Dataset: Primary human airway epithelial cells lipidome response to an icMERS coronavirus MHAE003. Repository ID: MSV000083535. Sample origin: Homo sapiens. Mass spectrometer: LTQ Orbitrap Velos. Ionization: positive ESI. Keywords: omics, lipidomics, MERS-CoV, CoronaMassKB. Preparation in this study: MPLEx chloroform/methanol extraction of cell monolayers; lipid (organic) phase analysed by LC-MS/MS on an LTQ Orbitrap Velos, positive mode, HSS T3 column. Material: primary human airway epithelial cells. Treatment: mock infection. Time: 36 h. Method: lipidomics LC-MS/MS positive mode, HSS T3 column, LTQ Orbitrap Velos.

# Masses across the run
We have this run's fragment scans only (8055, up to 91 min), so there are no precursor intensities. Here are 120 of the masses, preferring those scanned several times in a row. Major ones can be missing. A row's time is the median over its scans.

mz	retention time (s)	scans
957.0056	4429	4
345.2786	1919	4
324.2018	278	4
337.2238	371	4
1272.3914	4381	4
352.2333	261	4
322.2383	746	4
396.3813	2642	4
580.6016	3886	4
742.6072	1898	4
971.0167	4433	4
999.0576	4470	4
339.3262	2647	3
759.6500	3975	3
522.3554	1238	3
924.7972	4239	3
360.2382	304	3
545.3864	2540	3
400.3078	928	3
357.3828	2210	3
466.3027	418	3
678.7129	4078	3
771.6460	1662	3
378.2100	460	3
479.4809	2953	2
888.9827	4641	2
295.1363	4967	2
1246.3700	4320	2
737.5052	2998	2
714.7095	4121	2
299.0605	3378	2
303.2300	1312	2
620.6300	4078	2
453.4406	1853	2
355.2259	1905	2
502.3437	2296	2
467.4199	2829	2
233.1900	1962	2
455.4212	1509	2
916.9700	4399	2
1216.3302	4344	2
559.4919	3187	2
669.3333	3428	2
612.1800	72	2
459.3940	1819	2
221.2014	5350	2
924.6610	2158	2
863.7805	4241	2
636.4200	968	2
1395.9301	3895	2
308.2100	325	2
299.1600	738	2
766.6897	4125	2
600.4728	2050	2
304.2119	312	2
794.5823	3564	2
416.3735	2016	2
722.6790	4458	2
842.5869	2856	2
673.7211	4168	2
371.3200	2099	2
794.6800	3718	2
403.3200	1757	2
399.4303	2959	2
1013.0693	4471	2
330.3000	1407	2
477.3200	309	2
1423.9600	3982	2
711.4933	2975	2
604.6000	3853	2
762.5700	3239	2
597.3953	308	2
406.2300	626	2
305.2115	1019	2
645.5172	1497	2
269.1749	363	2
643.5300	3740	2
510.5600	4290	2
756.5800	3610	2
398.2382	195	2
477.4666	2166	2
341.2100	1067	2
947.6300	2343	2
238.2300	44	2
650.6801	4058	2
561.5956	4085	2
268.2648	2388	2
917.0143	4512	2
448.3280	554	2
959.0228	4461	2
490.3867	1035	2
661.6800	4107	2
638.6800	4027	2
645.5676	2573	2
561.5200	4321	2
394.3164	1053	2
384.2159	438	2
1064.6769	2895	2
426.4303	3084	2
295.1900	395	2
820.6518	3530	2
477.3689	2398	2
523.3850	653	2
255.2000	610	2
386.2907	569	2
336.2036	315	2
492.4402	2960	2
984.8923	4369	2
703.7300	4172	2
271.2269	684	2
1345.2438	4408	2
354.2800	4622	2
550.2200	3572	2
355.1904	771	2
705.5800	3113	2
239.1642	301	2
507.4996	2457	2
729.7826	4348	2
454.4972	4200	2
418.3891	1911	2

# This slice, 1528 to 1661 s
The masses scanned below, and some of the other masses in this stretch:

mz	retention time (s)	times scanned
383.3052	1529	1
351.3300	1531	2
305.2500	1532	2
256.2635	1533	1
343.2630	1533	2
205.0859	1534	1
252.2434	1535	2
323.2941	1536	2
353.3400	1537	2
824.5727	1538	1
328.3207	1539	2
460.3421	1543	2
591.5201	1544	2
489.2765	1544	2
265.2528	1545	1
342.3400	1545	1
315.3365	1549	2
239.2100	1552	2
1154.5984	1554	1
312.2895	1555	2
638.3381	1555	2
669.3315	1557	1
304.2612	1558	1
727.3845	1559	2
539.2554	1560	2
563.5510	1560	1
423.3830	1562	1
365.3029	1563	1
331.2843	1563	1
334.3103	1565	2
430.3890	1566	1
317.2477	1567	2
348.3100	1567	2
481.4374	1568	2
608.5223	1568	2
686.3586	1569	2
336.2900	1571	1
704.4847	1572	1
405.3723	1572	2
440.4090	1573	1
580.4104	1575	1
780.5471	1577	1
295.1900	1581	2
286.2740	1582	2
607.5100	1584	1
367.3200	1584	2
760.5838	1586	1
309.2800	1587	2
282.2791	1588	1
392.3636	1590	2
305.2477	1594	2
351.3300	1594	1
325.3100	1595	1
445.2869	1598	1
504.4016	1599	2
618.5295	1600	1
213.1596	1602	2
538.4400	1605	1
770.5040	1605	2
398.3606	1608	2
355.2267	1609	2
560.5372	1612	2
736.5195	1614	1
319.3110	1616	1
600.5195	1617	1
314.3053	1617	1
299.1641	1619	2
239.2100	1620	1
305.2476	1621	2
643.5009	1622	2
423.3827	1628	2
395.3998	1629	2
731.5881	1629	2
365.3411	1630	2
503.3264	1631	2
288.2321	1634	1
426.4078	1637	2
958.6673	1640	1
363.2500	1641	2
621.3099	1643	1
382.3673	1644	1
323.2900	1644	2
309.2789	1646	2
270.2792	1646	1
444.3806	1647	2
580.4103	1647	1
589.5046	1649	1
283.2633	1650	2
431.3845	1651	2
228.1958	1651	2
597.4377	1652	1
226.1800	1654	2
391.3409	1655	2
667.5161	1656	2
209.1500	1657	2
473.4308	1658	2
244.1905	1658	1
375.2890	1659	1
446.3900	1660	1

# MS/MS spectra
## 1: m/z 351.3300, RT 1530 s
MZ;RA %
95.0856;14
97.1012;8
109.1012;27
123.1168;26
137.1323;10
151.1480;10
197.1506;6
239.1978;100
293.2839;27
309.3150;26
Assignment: Low-mass fragments fit 151.1480 C11H19+, 137.1323 C10H17+, 123.1168 C9H15+, 109.1012 C8H13+, 97.1012 C7H13+, 95.0856 C7H11+.

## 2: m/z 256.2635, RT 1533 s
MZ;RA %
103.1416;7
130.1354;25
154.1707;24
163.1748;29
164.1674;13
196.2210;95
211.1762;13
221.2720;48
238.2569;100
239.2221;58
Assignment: Tentative composition C16H34NO+.

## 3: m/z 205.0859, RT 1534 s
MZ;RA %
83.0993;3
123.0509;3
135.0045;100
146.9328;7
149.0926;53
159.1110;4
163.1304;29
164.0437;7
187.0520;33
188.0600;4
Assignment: Tentative composition C12H13O3+. This scan alone may not settle the call. Some main peaks are unassigned, so the spectrum may be mixed.

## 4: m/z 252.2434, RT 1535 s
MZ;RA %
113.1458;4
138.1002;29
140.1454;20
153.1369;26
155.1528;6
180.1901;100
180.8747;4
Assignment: Composition C15H30N3+; not identified further. This scan alone may not settle the call. Some main peaks are unassigned, so the spectrum may be mixed.

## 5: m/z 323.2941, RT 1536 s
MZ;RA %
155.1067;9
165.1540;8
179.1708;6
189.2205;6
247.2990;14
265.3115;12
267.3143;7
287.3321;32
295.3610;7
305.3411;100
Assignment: Tentative composition C21H39O2+. This scan alone may not settle the call. Some main peaks are unassigned, so the spectrum may be mixed.

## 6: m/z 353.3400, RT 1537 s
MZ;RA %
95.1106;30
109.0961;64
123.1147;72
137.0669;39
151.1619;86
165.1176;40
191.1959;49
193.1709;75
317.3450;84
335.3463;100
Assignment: Composition C23H45O2+; not identified further. This scan alone may not settle the call. Some main peaks are unassigned, so the spectrum may be mixed.

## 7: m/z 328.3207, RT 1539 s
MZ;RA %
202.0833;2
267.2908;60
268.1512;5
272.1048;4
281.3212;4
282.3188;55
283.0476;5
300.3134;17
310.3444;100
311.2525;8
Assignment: Tentative composition C20H42NO2+.

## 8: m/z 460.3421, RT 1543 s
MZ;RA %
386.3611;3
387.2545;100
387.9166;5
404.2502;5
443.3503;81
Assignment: Composition C28H46NO4+; not identified further. This scan alone may not settle the call. (p = 0.91).
Assigned peaks:
  m/z 387.2545 C24H35O4+ (C4H11N lost)
Chance of each structure for C28H42O4 [M+NH4]+:
  CC(C)(C)c1cc(OOc2cc(C(C)(C)C)c(O)c(C(C)(C)C)c2)cc(C(C)(C)C)c1O 17%
  other 83%

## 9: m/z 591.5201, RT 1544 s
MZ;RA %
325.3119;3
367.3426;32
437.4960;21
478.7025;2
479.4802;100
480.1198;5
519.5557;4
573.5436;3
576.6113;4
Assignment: Likely inorganic or metal-containing ion. This scan alone may not settle the call. (p = 0.78)

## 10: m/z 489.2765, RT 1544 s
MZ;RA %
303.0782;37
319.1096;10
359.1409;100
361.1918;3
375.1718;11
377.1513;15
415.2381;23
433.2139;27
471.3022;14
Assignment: Formula candidates: C28H42O5P+, score 0.18. Losses from the precursor: C4H8 to 433.2139.

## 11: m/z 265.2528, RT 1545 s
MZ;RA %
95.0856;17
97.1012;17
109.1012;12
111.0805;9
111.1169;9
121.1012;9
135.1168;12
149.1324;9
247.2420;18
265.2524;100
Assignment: Composition C18H33O+; not identified further. (p = 1.00). Class: Fatty Acyls.
Assigned peaks:
  m/z 265.2524 C18H33O+ precursor
  m/z 247.2420 C18H31+ (H2O lost)
  m/z 149.1324 C11H17+
  m/z 135.1168 C10H15+
  m/z 121.1012 C9H13+
  m/z 111.1169 C8H15+
  m/z 111.0805 C7H11O+
  m/z 109.1012 C8H13+
  m/z 97.1012 C7H13+
  m/z 95.0856 C7H11+

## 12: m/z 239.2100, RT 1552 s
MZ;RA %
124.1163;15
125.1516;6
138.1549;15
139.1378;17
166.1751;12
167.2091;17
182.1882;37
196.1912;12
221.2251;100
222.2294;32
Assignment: Composition C14H27N2O+; not identified further. This scan alone may not settle the call. Some main peaks are unassigned, so the spectrum may be mixed.

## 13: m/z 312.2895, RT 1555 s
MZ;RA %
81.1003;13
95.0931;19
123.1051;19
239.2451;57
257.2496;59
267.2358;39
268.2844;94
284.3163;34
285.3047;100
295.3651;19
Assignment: Tentative composition C19H38NO2+. Some main peaks are unassigned, so the spectrum may be mixed.

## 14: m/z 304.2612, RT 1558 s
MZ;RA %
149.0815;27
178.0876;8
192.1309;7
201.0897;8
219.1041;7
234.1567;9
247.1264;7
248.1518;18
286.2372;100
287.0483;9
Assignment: Composition C18H35NNaO+; not identified further. Another ion of the same compound would help confirm this.

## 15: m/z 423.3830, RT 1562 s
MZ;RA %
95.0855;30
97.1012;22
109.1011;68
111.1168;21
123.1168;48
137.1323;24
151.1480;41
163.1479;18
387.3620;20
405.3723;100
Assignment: Composition C27H51O3+; not identified further. (p = 0.93).
Assigned peaks:
  m/z 405.3723 C27H49O2+ (H2O lost)
  m/z 387.3620 C27H47O+ (2 H2O lost)
  m/z 163.1479 C12H19+
  m/z 151.1480 C11H19+
  m/z 137.1323 C10H17+
  m/z 123.1168 C9H15+
  m/z 111.1168 C8H15+
  m/z 109.1011 C8H13+
  m/z 97.1012 C7H13+
  m/z 95.0855 C7H11+

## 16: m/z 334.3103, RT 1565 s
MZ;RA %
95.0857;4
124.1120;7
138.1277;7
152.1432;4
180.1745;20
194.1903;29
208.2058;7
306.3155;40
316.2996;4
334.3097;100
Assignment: Composition C22H40NO+; not identified further. (p = 0.99).
Assigned peaks:
  m/z 334.3097 C22H40NO+ precursor
  m/z 316.2996 C22H38N+ (H2O lost)
  m/z 306.3155 C21H40N+ (CO lost)
  m/z 208.2058 C14H26N+
  m/z 194.1903 C13H24N+
  m/z 180.1745 C12H22N+
  m/z 152.1432 C10H18N+
  m/z 138.1277 C9H16N+
  m/z 124.1120 C8H14N+
  m/z 95.0857 C7H11+

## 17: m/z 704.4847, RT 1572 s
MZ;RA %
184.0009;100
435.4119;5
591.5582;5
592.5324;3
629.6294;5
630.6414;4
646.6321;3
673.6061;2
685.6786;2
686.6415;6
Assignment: Formula candidates: C37H71NO9P+, score 0.23.

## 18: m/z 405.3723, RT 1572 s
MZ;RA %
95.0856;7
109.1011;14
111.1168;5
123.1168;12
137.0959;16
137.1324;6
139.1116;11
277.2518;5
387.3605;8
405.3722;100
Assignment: Tentative composition C27H49O2+. (p = 0.80).
Assigned peaks:
  m/z 405.3722 C27H49O2+ precursor
  m/z 387.3605 C27H47O+ (H2O lost)
  m/z 277.2518 C19H33O+
  m/z 139.1116 C9H15O+
  m/z 137.1324 C10H17+
  m/z 137.0959 C9H13O+
  m/z 123.1168 C9H15+
  m/z 111.1168 C8H15+
  m/z 109.1011 C8H13+
  m/z 95.0856 C7H11+

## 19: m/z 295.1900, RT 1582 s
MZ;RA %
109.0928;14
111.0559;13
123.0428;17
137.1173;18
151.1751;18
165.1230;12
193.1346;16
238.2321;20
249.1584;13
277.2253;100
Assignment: Tentative composition C17H27O4+. This scan alone may not settle the call. Some main peaks are unassigned, so the spectrum may be mixed.

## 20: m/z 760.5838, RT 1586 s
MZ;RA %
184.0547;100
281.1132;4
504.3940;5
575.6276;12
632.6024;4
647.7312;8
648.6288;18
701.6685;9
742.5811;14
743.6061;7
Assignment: Tentative composition C42H83NO8P+. This scan alone may not settle the call. Some main peaks are unassigned, so the spectrum may be mixed.

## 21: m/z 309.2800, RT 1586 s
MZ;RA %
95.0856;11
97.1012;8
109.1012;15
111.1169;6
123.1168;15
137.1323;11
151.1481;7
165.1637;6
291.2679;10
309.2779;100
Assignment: Composition C20H37O2+; not identified further. (p = 1.00).
Assigned peaks:
  m/z 309.2779 C20H37O2+ precursor
  m/z 291.2679 C20H35O+ (H2O lost)
  m/z 165.1637 C12H21+
  m/z 151.1481 C11H19+
  m/z 137.1323 C10H17+
  m/z 123.1168 C9H15+
  m/z 111.1169 C8H15+
  m/z 109.1012 C8H13+
  m/z 97.1012 C7H13+
  m/z 95.0856 C7H11+

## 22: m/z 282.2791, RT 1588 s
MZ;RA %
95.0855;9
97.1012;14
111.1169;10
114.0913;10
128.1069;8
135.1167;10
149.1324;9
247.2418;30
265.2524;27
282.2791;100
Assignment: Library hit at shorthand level: FA 18:1 amide | C18H35NO | [M+H]+. Double-bond position and branching are not determined.
Assigned peaks:
  m/z 282.2791 C18H36NO+ precursor
  m/z 265.2524 C18H33O+ (NH3 lost)
  m/z 247.2418 C18H31+ (H2O + NH3 lost)
  m/z 149.1324 C11H17+
  m/z 135.1167 C10H15+
  m/z 128.1069 C7H14NO+
  m/z 114.0913 C6H12NO+
  m/z 111.1169 C8H15+
  m/z 97.1012 C7H13+
  m/z 95.0855 C7H11+

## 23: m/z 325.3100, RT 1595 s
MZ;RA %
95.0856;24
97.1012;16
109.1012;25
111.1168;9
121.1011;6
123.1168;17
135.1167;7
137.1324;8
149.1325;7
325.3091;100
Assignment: Likely formula C21H40O2 ([M+H]+, ion C21H41O2+). (p = 0.90).
Assigned peaks:
  m/z 325.3091 C21H41O2+ precursor
  m/z 149.1325 C11H17+
  m/z 137.1324 C10H17+
  m/z 135.1167 C10H15+
  m/z 123.1168 C9H15+
  m/z 121.1011 C9H13+
  m/z 111.1168 C8H15+
  m/z 109.1012 C8H13+
  m/z 97.1012 C7H13+
  m/z 95.0856 C7H11+

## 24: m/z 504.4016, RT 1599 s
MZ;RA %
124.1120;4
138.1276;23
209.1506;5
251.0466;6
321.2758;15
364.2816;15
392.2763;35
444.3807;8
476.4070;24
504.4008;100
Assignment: Losses from the precursor: CO to 476.4070, C2H4O2 to 444.3807. Low-mass fragments fit 138.1276 C9H16N+, 124.1120 C8H14N+.

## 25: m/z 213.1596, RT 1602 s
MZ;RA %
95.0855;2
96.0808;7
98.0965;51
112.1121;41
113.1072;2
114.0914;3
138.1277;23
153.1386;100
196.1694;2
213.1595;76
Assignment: Likely formula C11H20N2O2 ([M+H]+, ion C11H21N2O2+). (p = 0.90).
Assigned peaks:
  m/z 213.1595 C11H21N2O2+ precursor
  m/z 153.1386 C9H17N2+ (C2H4O2 lost)
  m/z 138.1277 C9H16N+ (C2H5NO2 lost)
  m/z 112.1121 C7H14N+
  m/z 98.0965 C6H12N+
  m/z 96.0808 C6H10N+

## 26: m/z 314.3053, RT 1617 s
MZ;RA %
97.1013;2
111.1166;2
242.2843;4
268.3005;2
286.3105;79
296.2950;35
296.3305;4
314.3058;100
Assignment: Likely formula C19H39NO2 ([M+H]+, ion C19H40NO2+). (p = 0.82).
Assigned peaks:
  m/z 314.3058 C19H40NO2+ precursor
  m/z 296.2950 C19H38NO+ (H2O lost)
  m/z 286.3105 C18H40NO+ (CO lost)
  m/z 242.2843 C16H36N+ (C3H4O2 lost)

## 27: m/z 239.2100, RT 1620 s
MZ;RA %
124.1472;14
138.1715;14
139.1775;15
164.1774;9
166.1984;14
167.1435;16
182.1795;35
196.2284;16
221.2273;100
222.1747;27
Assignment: Tentative composition C14H27N2O+. This scan alone may not settle the call. Some main peaks are unassigned, so the spectrum may be mixed.

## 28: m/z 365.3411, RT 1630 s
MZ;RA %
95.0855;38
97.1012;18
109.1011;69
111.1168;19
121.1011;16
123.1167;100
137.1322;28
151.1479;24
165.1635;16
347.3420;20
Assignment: Likely formula C24H44O2 ([M+H]+, ion C24H45O2+). (p = 0.81).
Assigned peaks:
  m/z 165.1635 C12H21+
  m/z 151.1479 C11H19+
  m/z 137.1322 C10H17+
  m/z 123.1167 C9H15+
  m/z 121.1011 C9H13+
  m/z 111.1168 C8H15+
  m/z 109.1011 C8H13+
  m/z 97.1012 C7H13+
  m/z 95.0855 C7H11+

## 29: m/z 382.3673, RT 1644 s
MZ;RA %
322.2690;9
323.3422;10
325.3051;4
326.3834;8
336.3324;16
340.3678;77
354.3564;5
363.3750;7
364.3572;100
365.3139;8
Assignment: Composition C24H48NO2+; not identified further. (p = 0.95).
Assigned peaks:
  m/z 364.3572 C24H46NO+ (H2O lost)

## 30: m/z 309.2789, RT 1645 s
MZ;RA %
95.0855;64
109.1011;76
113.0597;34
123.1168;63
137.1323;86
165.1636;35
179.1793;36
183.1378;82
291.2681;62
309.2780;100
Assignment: Composition C20H37O2+; not identified further. (p = 1.00).
Assigned peaks:
  m/z 309.2780 C20H37O2+ precursor
  m/z 291.2681 C20H35O+ (H2O lost)
  m/z 183.1378 C11H19O2+
  m/z 179.1793 C13H23+
  m/z 165.1636 C12H21+
  m/z 137.1323 C10H17+
  m/z 123.1168 C9H15+
  m/z 113.0597 C6H9O2+
  m/z 109.1011 C8H13+
  m/z 95.0855 C7H11+

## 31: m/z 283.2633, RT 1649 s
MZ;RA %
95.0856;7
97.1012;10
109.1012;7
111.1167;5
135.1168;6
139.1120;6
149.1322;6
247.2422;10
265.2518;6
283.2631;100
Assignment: Likely formula C18H34O2 ([M+H]+, ion C18H35O2+). (p = 0.74).
Assigned peaks:
  m/z 283.2631 C18H35O2+ precursor
  m/z 265.2518 C18H33O+ (H2O lost)
  m/z 247.2422 C18H31+ (2 H2O lost)
  m/z 149.1322 C11H17+
  m/z 139.1120 C9H15O+
  m/z 135.1168 C10H15+
  m/z 111.1167 C8H15+
  m/z 109.1012 C8H13+
  m/z 97.1012 C7H13+
  m/z 95.0856 C7H11+

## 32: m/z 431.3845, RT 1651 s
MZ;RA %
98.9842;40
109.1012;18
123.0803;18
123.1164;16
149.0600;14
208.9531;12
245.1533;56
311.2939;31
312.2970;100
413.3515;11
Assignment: Low-mass fragments fit 123.1164 C9H15+, 109.1012 C8H13+.

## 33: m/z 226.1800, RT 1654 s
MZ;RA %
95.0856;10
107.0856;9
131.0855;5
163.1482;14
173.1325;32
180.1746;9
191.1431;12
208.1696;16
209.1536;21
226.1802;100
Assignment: Composition C13H24NO2+; not identified further. (p = 1.00).
Assigned peaks:
  m/z 226.1802 C13H24NO2+ precursor
  m/z 209.1536 C13H21O2+ (NH3 lost)
  m/z 208.1696 C13H22NO+ (H2O lost)
  m/z 191.1431 C13H19O+ (H2O + NH3 lost)
  m/z 180.1746 C12H22N+ (CH2O2 lost)
  m/z 173.1325 C13H17+ (2 H2O + NH3 lost)
  m/z 163.1482 C12H19+ (CH5NO2 lost)
  m/z 131.0855 C10H11+
  m/z 107.0856 C8H11+
  m/z 95.0856 C7H11+

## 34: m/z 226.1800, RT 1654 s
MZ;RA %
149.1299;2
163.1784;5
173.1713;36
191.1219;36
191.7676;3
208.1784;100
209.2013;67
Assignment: Composition C13H24NO2+; not identified further. This scan alone may not settle the call. Some main peaks are unassigned, so the spectrum may be mixed.

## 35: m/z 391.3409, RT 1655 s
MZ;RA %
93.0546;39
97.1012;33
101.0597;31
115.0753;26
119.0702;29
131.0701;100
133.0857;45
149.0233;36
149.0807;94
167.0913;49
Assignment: Likely formula C22H46O5 ([M+H]+, ion C22H47O5+). (p = 0.98).
Assigned peaks:
  m/z 167.0913 C6H15O5+
  m/z 149.0807 C6H13O4+
  m/z 131.0701 C6H11O3+
  m/z 119.0702 C5H11O3+
  m/z 115.0753 C6H11O2+
  m/z 101.0597 C5H9O2+
  m/z 97.1012 C7H13+
  m/z 93.0546 C3H9O3+
Chance of each structure for C22H46O5 [M+H]+:
  CC(C)CCCC(C)CCCC(C)CCCOCC(O)COCC(O)CO 26%
  3-(3-hexadecoxy-2-hydroxypropoxy)propane-1,2-diol, CCCCCCCCCCCCCCCCOCC(O)COCC(O)CO 14%
  other 60%

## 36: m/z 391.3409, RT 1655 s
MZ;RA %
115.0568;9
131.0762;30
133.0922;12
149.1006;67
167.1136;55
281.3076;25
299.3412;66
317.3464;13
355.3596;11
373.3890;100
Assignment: Composition C22H47O5+; not identified further. This scan alone may not settle the call. Some main peaks are unassigned, so the spectrum may be mixed.

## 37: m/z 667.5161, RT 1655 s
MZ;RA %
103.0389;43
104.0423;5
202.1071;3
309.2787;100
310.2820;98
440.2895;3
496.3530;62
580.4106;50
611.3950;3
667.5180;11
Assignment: Likely inorganic or metal-containing ion. This scan alone may not settle the call. (p = 0.76)

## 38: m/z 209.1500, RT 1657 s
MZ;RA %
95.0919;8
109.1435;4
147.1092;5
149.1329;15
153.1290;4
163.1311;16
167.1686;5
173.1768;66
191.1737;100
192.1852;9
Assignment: Unknown.

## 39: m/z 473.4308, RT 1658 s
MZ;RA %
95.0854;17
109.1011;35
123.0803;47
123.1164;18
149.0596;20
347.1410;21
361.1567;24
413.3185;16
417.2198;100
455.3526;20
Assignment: Low-mass fragments fit 123.1164 C9H15+, 109.1011 C8H13+, 95.0854 C7H11+.

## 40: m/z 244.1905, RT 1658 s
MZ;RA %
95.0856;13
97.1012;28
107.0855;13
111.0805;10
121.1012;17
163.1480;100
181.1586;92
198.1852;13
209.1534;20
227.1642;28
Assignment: Composition C13H26NO3+; not identified further. (p = 1.00).
Assigned peaks:
  m/z 227.1642 C13H23O3+ (NH3 lost)
  m/z 209.1534 C13H21O2+ (H2O + NH3 lost)
  m/z 198.1852 C12H24NO+ (CH2O2 lost)
  m/z 181.1586 C12H21O+ (CH5NO2 lost)
  m/z 163.1480 C12H19+
  m/z 121.1012 C9H13+
  m/z 111.0805 C7H11O+
  m/z 107.0855 C8H11+
  m/z 97.1012 C7H13+
  m/z 95.0856 C7H11+

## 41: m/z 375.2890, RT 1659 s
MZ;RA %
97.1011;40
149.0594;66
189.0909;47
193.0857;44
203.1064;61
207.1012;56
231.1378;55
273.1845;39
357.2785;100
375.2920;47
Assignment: Composition C24H39O3+; not identified further. (p = 1.00).
Assigned peaks:
  m/z 375.2920 C24H39O3+ precursor
  m/z 357.2785 C24H37O2+ (H2O lost)
  m/z 273.1845 C18H25O2+
  m/z 231.1378 C15H19O2+
  m/z 207.1012 C12H15O3+
  m/z 203.1064 C13H15O2+
  m/z 193.0857 C11H13O3+
  m/z 189.0909 C12H13O2+
  m/z 149.0594 C9H9O2+
  m/z 97.1011 C7H13+

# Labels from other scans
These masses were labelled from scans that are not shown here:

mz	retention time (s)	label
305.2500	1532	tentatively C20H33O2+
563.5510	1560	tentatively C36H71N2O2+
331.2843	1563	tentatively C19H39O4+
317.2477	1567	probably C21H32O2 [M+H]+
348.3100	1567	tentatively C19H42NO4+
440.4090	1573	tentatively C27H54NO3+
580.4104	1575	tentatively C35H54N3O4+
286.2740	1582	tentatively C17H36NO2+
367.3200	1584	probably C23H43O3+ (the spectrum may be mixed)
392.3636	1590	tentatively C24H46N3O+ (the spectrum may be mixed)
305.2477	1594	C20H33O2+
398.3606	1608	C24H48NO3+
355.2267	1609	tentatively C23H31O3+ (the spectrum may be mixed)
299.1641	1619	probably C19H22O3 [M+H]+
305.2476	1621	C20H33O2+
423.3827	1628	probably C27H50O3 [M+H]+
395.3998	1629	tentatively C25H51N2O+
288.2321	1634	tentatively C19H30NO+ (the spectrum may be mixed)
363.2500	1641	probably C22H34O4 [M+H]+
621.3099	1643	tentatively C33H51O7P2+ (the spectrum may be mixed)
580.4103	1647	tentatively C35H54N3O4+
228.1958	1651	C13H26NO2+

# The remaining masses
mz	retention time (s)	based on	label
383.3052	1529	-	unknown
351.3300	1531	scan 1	unknown
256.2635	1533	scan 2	tentatively C16H34NO+
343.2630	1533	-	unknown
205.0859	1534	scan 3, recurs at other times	tentatively C12H13O3+ (the spectrum may be mixed) (perhaps background, or a peak's tail)
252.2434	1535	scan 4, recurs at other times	probably C15H30N3+ (the spectrum may be mixed) (perhaps background, or a peak's tail)
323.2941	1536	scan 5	tentatively C21H39O2+ (the spectrum may be mixed)
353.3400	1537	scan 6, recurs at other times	probably C23H45O2+ (the spectrum may be mixed) (perhaps background, or a peak's tail)
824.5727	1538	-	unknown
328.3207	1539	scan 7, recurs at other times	tentatively C20H42NO2+ (perhaps background, or a peak's tail)
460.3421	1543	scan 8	probably C28H46NO4+
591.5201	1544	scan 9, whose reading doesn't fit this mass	unknown
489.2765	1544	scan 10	unknown
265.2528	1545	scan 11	C18H33O+
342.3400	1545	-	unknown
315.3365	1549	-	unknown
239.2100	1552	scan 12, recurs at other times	probably C14H27N2O+ (the spectrum may be mixed) (perhaps background, or a peak's tail)
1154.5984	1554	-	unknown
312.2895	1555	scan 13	tentatively C19H38NO2+ (the spectrum may be mixed)
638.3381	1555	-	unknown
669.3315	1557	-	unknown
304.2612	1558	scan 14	probably C18H35NNaO+
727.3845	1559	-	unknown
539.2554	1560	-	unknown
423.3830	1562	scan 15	C27H51O3+
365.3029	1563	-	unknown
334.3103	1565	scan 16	C22H40NO+
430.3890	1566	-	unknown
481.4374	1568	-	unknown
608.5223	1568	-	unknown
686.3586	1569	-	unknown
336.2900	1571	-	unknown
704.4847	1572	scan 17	unknown
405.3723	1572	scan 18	tentatively C27H49O2+
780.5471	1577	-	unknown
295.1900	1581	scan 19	tentatively C17H27O4+ (the spectrum may be mixed)
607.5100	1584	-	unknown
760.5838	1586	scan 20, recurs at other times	tentatively C42H83NO8P+ (the spectrum may be mixed) (perhaps background, or a peak's tail)
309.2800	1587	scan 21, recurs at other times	C20H37O2+ (perhaps background, or a peak's tail)
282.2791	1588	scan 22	putatively FA 18:1 amide, C18H35NO [M+H]+, usually a lab contaminant
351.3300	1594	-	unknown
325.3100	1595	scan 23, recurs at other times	probably C21H40O2 [M+H]+ (perhaps background, or a peak's tail)
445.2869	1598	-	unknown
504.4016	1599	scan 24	unknown
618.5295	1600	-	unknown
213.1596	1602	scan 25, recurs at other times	probably C11H20N2O2 [M+H]+ (perhaps background, or a peak's tail)
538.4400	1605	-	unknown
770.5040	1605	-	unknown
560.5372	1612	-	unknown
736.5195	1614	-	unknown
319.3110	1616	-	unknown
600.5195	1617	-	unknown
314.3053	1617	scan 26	probably C19H39NO2 [M+H]+
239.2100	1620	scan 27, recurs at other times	tentatively C14H27N2O+ (the spectrum may be mixed) (perhaps background, or a peak's tail)
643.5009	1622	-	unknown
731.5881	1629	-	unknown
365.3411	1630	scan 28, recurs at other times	probably C24H44O2 [M+H]+ (perhaps background, or a peak's tail)
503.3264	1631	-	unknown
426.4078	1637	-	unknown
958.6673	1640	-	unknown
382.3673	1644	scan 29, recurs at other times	C24H48NO2+ (perhaps background, or a peak's tail)
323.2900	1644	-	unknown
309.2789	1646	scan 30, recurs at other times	C20H37O2+ (perhaps background, or a peak's tail)
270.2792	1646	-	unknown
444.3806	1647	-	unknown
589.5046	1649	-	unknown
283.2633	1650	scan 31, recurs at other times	probably C18H34O2 [M+H]+ (perhaps background, or a peak's tail)
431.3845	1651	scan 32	unknown
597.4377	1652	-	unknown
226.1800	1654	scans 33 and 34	C13H24NO2+
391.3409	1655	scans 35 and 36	probably C22H46O5 [M+H]+
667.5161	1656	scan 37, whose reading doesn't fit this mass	unknown
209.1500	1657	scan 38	unknown
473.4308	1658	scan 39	unknown
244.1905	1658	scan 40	C13H26NO3+
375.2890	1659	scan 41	C24H39O3+
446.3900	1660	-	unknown